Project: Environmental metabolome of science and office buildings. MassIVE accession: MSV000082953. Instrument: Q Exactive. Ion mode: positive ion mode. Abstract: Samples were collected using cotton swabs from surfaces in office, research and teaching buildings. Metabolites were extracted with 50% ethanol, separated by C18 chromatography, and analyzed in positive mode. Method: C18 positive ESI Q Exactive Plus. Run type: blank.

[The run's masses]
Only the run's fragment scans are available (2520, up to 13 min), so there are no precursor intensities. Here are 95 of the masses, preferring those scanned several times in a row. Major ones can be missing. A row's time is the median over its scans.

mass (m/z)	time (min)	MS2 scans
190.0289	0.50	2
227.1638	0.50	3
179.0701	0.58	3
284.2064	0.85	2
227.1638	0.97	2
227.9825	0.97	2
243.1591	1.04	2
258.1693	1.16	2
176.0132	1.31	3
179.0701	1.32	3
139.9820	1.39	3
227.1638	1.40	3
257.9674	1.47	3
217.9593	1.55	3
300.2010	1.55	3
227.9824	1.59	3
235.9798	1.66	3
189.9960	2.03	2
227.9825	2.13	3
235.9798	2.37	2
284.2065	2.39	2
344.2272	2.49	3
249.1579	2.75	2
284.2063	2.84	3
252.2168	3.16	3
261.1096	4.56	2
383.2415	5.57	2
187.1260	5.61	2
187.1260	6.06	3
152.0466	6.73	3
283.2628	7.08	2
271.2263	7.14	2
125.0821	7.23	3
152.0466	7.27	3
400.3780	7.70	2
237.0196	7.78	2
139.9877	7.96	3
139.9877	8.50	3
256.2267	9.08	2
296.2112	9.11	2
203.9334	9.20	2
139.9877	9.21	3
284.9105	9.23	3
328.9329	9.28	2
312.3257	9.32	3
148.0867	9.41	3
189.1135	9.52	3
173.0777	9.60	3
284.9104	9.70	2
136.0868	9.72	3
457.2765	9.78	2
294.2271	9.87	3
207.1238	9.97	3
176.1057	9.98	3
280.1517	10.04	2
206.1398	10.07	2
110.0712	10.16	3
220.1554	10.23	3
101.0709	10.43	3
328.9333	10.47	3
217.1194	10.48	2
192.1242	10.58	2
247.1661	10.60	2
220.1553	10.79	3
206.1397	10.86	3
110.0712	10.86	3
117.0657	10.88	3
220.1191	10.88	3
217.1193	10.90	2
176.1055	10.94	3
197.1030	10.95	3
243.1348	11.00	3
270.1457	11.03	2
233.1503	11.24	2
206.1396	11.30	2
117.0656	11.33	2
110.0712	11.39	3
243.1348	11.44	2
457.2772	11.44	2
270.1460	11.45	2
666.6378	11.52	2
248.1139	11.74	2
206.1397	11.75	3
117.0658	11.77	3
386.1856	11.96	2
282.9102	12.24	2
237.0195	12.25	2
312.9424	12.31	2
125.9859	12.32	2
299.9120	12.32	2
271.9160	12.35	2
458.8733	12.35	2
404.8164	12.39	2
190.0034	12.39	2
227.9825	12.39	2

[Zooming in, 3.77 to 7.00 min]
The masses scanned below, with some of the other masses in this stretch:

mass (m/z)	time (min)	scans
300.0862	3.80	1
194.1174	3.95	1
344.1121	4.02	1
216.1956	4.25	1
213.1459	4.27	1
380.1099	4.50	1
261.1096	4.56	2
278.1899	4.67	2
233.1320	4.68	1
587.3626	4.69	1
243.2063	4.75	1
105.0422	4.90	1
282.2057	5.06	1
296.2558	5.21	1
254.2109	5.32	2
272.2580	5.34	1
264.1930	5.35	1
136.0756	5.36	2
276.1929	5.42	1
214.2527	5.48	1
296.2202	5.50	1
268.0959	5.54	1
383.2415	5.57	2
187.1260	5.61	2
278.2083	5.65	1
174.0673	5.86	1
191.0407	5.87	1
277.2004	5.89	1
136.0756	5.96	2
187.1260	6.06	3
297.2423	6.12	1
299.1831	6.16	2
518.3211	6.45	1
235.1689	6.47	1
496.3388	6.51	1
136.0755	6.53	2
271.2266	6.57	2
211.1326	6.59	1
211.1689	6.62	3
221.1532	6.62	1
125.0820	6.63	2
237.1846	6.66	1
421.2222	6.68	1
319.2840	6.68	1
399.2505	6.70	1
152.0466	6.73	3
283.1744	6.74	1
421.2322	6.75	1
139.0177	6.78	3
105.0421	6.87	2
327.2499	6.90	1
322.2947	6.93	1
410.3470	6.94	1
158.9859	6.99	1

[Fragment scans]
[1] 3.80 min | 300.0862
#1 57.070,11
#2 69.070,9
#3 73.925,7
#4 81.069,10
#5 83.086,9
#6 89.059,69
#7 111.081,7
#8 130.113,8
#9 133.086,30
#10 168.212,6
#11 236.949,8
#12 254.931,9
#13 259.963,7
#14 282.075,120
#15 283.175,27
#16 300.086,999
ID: Best ion formula, uncertain: C16H14NO5+.

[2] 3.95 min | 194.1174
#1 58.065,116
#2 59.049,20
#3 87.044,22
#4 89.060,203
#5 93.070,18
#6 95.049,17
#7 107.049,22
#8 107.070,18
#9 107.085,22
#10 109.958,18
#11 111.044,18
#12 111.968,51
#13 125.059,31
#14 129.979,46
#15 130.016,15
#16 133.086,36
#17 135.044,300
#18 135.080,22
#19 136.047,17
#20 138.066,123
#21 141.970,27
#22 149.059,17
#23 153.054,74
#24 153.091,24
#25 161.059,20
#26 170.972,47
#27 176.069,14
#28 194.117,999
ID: Ion C11H16NO2+, likely [M+H]+ of C11H15NO2; structure open. Confidence 0.84.
Fragment ions: 194.117 = C11H16NO2+ (precursor); 153.091 = C9H13O2+ loss of C2H3N; 149.059 = C9H9O2+ loss of C2H7N; 135.080 = C9H11O+ loss of C2H5NO; 135.044 = C8H7O2+ loss of C3H9N; 125.059 = C7H9O2+ loss of C4H7N; 111.044 = C6H7O2+ loss of C5H9N; 107.085 = C8H11+ loss of C3H5NO2; 107.049 = C7H7O+ loss of C4H9NO; 95.049 = C6H7O+ loss of C5H9NO; 93.070 = C7H9+; 87.044 = C4H7O2+; 59.049 = C3H7O+; 58.065 = C3H8N+
Possible structures for C11H15NO2 [M+H]+ (probability): 0.14 4-[2-(methylamino)propyl]benzoic acid, CNC(C)Cc1ccc(C(=O)O)cc1; 0.86 not listed

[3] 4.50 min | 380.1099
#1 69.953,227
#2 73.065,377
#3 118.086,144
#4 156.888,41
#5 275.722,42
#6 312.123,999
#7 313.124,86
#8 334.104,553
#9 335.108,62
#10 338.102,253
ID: Ion C19H19NNaO6+, likely [M+Na]+ of C19H19NO6; structure open. Another ion of the same compound would help confirm this. Confidence 0.82.
Fragment ions: 338.102 = C19H16NO5+; 334.104 = C18H17NNaO4+ loss of CH2O2; 312.123 = C18H18NO4+ loss of CHNaO2; 118.086 = C5H12NO2+; 73.065 = C4H9O+

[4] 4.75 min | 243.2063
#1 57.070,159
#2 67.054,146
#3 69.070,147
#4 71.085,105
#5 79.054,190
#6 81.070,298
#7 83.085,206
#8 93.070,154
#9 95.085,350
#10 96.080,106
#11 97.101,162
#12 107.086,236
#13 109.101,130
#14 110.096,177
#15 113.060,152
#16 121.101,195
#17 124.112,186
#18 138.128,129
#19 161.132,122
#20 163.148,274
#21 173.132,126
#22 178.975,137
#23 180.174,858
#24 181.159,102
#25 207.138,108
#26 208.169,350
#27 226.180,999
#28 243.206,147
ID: Ion C13H27N2O2+, likely [M+NH4]+ of C13H23NO2; structure open. Confidence 0.70.
Fragment ions: 243.206 = C13H27N2O2+ (precursor); 226.180 = C13H24NO2+ loss of NH3; 208.169 = C13H22NO+ loss of H2O + NH3; 181.159 = C12H21O+ loss of CH6N2O; 180.174 = C12H22N+ loss of CH5NO2; 163.148 = C12H19+; 161.132 = C12H17+; 138.128 = C9H16N+; 124.112 = C8H14N+; 121.101 = C9H13+; 113.060 = C6H9O2+; 110.096 = C7H12N+; 109.101 = C8H13+; 107.086 = C8H11+; 97.101 = C7H13+; 96.080 = C6H10N+; 95.085 = C7H11+; 93.070 = C7H9+; 83.085 = C6H11+; 81.070 = C6H9+; 79.054 = C6H7+; 71.085 = C5H11+; 69.070 = C5H9+; 67.054 = C5H7+; 57.070 = C4H9+
Possible structures for C13H23NO2 [M+NH4]+ (probability): 0.32 12-cyanododecanoic acid, N#CCCCCCCCCCCCC(=O)O; 0.68 not listed

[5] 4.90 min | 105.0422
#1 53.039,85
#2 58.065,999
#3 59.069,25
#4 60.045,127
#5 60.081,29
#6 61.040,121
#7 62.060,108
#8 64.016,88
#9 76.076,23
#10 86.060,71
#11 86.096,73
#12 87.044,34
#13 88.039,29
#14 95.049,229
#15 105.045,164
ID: By mass alone: 60.045 C2H6NO+, 53.039 C4H5+. No confident formula. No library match.

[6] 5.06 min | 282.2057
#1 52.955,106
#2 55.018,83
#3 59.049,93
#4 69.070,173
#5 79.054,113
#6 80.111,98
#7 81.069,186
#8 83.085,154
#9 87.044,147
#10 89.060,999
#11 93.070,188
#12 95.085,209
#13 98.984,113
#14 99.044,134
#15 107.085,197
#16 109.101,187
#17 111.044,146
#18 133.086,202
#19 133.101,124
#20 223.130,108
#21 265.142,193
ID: Best ion formula, uncertain: C16H28NO3+. Confidence 0.82.
Fragment ions: 133.101 = C10H13+; 111.044 = C6H7O2+; 109.101 = C8H13+; 107.085 = C8H11+; 99.044 = C5H7O2+; 95.085 = C7H11+; 93.070 = C7H9+; 87.044 = C4H7O2+; 83.085 = C6H11+; 81.069 = C6H9+; 79.054 = C6H7+; 69.070 = C5H9+; 59.049 = C3H7O+; 55.018 = C3H3O+

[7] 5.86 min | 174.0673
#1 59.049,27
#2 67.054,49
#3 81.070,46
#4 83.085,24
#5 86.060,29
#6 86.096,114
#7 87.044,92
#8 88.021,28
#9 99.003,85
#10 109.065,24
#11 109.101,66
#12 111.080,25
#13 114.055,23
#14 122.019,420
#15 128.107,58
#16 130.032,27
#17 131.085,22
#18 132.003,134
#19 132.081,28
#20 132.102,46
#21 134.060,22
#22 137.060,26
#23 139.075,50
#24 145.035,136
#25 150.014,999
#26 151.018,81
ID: By mass alone: 109.101 C8H13+, 86.096 C5H12N+. No confident formula. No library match.

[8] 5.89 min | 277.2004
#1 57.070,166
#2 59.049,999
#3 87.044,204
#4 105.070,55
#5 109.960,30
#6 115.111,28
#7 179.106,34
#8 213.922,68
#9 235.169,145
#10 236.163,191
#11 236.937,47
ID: Best ion formula, uncertain: C14H29O5+. Confidence 0.66.
Fragment ions: 105.070 = C8H9+; 87.044 = C4H7O2+; 59.049 = C3H7O+; 57.070 = C4H9+

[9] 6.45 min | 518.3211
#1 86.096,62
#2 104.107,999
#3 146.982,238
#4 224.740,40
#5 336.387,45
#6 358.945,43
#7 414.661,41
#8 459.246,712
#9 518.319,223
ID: Probably LPC 16:0, C24H50NO7P, as [M+Na]+. Confidence 0.73.
Fragment ions: 518.319 = C24H50NNaO7P+ (precursor); 459.246 = C21H41NaO7P+ loss of C3H9N; 146.982 = C2H5NaO4P+; 104.107 = C5H14NO+; 86.096 = C5H12N+

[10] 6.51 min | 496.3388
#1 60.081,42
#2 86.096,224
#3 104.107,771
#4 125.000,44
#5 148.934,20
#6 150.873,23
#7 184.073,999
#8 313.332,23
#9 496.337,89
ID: Elutes with scan 9, and the two masses fit one molecule, C24H50NO7P, as [M+Na]+ there and [M+H]+ here. [M+H]+ of LPC 16:0, C24H50NO7P (rule-based lipid annotation). Branching and the place of the chain on the backbone are not determined.
Fragment ions: 496.337 = C24H51NO7P+ (precursor); 184.073 = C5H15NO4P+; 125.000 = C2H6O4P+; 104.107 = C5H14NO+; 86.096 = C5H12N+; 60.081 = C3H10N+

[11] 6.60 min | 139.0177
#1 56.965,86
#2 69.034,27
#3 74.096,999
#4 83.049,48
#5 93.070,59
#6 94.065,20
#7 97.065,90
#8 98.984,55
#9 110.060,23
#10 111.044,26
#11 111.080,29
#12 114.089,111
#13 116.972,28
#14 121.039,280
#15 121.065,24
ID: No confident formula. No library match.

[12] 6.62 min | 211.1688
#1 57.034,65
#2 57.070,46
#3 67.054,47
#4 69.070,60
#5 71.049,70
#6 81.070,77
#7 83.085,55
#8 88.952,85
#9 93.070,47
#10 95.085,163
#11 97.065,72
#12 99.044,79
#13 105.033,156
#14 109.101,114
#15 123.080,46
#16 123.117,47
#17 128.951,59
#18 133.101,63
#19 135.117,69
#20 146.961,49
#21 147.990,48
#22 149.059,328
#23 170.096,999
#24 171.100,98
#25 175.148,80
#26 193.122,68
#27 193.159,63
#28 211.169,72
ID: Ion C13H23O2+, likely [M+H]+ of C13H22O2; structure open. Some main peaks are unassigned, so the spectrum may be mixed.

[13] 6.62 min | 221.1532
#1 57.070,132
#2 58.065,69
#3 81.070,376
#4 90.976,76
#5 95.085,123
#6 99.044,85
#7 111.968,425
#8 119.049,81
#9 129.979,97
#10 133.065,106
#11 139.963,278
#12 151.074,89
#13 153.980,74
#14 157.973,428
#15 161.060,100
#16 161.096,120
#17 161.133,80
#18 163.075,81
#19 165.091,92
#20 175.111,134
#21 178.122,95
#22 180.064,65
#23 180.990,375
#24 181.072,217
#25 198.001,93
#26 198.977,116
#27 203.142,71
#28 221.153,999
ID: Best ion formula, uncertain: C14H21O2+.

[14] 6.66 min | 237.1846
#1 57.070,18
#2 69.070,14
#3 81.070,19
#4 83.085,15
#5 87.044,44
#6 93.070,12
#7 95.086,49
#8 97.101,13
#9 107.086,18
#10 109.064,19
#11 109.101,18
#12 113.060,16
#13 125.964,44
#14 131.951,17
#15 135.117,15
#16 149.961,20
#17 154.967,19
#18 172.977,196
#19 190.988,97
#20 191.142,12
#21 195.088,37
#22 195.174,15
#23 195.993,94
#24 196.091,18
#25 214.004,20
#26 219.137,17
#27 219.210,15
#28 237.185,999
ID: Ion C15H25O2+, likely [M+H]+ of C15H24O2; structure open.

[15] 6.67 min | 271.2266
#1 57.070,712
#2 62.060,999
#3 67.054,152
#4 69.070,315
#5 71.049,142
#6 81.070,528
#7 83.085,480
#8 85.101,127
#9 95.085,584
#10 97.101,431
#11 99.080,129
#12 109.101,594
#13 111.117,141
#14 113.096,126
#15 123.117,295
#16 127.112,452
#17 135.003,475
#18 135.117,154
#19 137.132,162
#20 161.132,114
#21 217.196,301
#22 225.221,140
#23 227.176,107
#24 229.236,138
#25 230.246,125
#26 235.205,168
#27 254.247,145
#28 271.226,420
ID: Ion C16H31O3+, likely [M+H]+ of C16H30O3; structure open. Confidence 0.87.
Fragment ions: 271.226 = C16H31O3+ (precursor); 235.205 = C16H27O+ loss of 2 H2O; 225.221 = C15H29O+ loss of CH2O2; 217.196 = C16H25+ loss of 3 H2O; 137.132 = C10H17+; 135.117 = C10H15+; 127.112 = C8H15O+; 123.117 = C9H15+; 113.096 = C7H13O+; 111.117 = C8H15+; 109.101 = C8H13+; 99.080 = C6H11O+; 97.101 = C7H13+; 95.085 = C7H11+; 85.101 = C6H13+; 83.085 = C6H11+; 81.070 = C6H9+; 71.049 = C4H7O+; 69.070 = C5H9+; 67.054 = C5H7+; 57.070 = C4H9+
Possible structures for C16H30O3 [M+H]+ (probability): 0.19 9-Oxohexadecanoic acid, CCCCCCCC(=O)CCCCCCCC(=O)O; 0.81 not listed

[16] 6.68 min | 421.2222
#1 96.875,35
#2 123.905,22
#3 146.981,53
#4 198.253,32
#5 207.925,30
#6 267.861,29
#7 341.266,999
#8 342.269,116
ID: Likely 2-[2-(2-dodecoxyethoxy)ethoxy]ethyl hydrogen sulfate, CCCCCCCCCCCCOCCOCCOCCOS(=O)(=O)O or a close isomer (C18H38O7S, [M+Na]+). Confidence 0.72.
Fragment ions: 341.266 = C18H38NaO4+ loss of SO3

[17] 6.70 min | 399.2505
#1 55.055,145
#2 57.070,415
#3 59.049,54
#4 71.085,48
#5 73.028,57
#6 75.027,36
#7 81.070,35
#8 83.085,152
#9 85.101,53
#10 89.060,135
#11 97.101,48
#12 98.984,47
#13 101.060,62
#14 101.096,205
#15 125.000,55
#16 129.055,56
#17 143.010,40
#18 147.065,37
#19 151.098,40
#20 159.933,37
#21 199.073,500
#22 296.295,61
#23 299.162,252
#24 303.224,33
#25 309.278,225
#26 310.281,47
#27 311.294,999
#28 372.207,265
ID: [M+H]+ of C18H39O7P: Tri(butoxyethyl)phosphate, CCCCOCCOP(=O)(OCCOCCCC)OCCOCCCC. Confidence 0.90. Class: Organic phosphoric acids and derivatives.
Fragment ions: 299.162 = C12H28O6P+ (*OP(=O)(OCCOCCCC)OCCOCCCC); 199.073 = C6H16O5P+; 143.010 = C2H8O5P+; 129.055 = C6H9O3+; 125.000 = C2H6O4P+; 101.096 = C6H13O+ (*CCOCCCC); 101.060 = C5H9O2+; 98.984 = H4O4P+; 97.101 = C7H13+; 89.060 = C4H9O2+; 85.101 = C6H13+; 83.085 = C6H11+; 73.028 = C3H5O2+; 71.085 = C5H11+; 59.049 = C3H7O+; 57.070 = C4H9+ (*CCCC); 55.055 = C4H7+
Possible structures for C18H39O7P [M+H]+ (probability): 0.90 Tri(butoxyethyl)phosphate, CCCCOCCOP(=O)(OCCOCCCC)OCCOCCCC; 0.10 not listed

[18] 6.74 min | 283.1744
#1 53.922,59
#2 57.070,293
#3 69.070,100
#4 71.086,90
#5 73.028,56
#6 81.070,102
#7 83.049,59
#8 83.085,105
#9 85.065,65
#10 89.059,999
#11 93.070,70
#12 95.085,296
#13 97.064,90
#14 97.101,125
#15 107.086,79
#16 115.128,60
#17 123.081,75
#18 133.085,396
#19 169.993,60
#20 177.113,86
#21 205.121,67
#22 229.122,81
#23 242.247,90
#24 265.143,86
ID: Ion C12H27O7+, likely [M+H]+ of C12H26O7; structure open. Confidence 0.73.
Fragment ions: 177.113 = C8H17O4+; 133.085 = C6H13O3+; 123.081 = C8H11O+; 107.086 = C8H11+; 97.101 = C7H13+; 97.064 = C6H9O+; 95.085 = C7H11+; 93.070 = C7H9+; 89.059 = C4H9O2+; 85.065 = C5H9O+; 83.085 = C6H11+; 83.049 = C5H7O+; 81.070 = C6H9+; 73.028 = C3H5O2+; 71.086 = C5H11+; 69.070 = C5H9+; 57.070 = C4H9+
Possible structures for C12H26O7 [M+H]+ (probability): 0.11 Hexaethylene glycol, OCCOCCOCCOCCOCCOCCO; 0.07 CC(O)OC(C)OC(C)OC(C)OC(C)OC(C)O (in silico); 0.82 not listed

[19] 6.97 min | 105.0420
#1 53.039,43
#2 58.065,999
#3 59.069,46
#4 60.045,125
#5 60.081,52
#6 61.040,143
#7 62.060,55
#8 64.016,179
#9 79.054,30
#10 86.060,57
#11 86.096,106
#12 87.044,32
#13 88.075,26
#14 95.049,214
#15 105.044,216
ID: By mass alone: 60.045 C2H6NO+. No confident formula. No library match.

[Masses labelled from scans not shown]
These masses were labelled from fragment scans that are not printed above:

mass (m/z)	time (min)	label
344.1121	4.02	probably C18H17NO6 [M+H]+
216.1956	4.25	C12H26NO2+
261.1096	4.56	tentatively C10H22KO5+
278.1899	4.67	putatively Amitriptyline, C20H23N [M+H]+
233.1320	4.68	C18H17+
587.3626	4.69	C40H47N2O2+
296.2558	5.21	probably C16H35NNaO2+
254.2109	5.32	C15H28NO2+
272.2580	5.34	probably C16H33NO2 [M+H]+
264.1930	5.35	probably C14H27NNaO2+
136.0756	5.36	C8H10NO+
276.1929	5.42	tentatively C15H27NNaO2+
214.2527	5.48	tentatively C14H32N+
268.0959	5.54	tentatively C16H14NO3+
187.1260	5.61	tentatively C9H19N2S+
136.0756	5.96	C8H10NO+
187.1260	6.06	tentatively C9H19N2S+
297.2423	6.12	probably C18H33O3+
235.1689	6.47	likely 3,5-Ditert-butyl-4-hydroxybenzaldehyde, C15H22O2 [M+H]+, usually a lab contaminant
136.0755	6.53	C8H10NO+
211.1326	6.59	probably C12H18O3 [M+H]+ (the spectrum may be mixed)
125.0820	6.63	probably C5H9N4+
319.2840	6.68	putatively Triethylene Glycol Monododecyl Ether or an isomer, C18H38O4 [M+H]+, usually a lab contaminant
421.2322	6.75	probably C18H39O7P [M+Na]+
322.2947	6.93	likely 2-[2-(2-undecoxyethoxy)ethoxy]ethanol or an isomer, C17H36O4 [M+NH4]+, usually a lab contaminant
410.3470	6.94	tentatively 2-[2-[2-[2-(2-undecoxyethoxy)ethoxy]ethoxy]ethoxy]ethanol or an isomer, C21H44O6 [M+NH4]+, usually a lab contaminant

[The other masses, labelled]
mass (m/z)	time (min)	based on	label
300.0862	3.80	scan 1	tentatively C16H14NO5+
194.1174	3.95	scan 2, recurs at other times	probably C11H15NO2 [M+H]+ (perhaps background, or a peak's tail)
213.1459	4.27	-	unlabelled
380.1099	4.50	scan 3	probably C19H19NO6 [M+Na]+
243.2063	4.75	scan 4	probably C13H23NO2 [M+NH4]+
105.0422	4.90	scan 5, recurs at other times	unlabelled (perhaps background, or a peak's tail)
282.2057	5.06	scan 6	tentatively C16H28NO3+
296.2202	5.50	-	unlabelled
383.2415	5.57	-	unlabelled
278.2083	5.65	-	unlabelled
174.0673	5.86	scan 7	unlabelled
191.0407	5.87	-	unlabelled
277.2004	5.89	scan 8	tentatively C14H29O5+
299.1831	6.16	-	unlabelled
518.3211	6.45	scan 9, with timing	probably [M+Na]+ of the molecule that gives 496.3388 (LPC 16:0)
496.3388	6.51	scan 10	LPC 16:0, C24H50NO7P [M+H]+
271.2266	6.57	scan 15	probably C16H30O3 [M+H]+
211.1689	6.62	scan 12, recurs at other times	probably C13H22O2 [M+H]+ (the spectrum may be mixed) (perhaps background, or a peak's tail)
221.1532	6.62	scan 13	tentatively C14H21O2+
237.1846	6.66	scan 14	probably C15H24O2 [M+H]+
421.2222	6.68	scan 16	likely 2-[2-(2-dodecoxyethoxy)ethoxy]ethyl hydrogen sulfate or an isomer, C18H38O7S [M+Na]+, usually a lab contaminant
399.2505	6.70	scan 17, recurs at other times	Tri(butoxyethyl)phosphate, C18H39O7P [M+H]+, usually a lab contaminant (perhaps background, or a peak's tail)
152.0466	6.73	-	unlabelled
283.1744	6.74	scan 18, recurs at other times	probably C12H26O7 [M+H]+ (perhaps background, or a peak's tail)
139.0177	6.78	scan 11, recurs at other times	unlabelled (perhaps background, or a peak's tail)
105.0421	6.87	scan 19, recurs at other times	unlabelled (perhaps background, or a peak's tail)
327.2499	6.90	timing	probably [M+Na]+ of the molecule that gives 322.2947 (likely 2-[2-(2-undecoxyethoxy)ethoxy]ethanol or an isomer), usually a lab contaminant
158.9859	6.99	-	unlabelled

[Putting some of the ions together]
- At 6.51 min, 2 masses probably come from one molecule, LPC 16:0 (C24H50NO7P): 496.3388 [M+H]+ and 518.3211 [M+Na]+.
- At 6.93 min, 2 masses probably come from one molecule, likely 2-[2-(2-undecoxyethoxy)ethoxy]ethanol or an isomer (C17H36O4), usually a lab contaminant: 322.2947 [M+NH4]+ and 327.2499 [M+Na]+.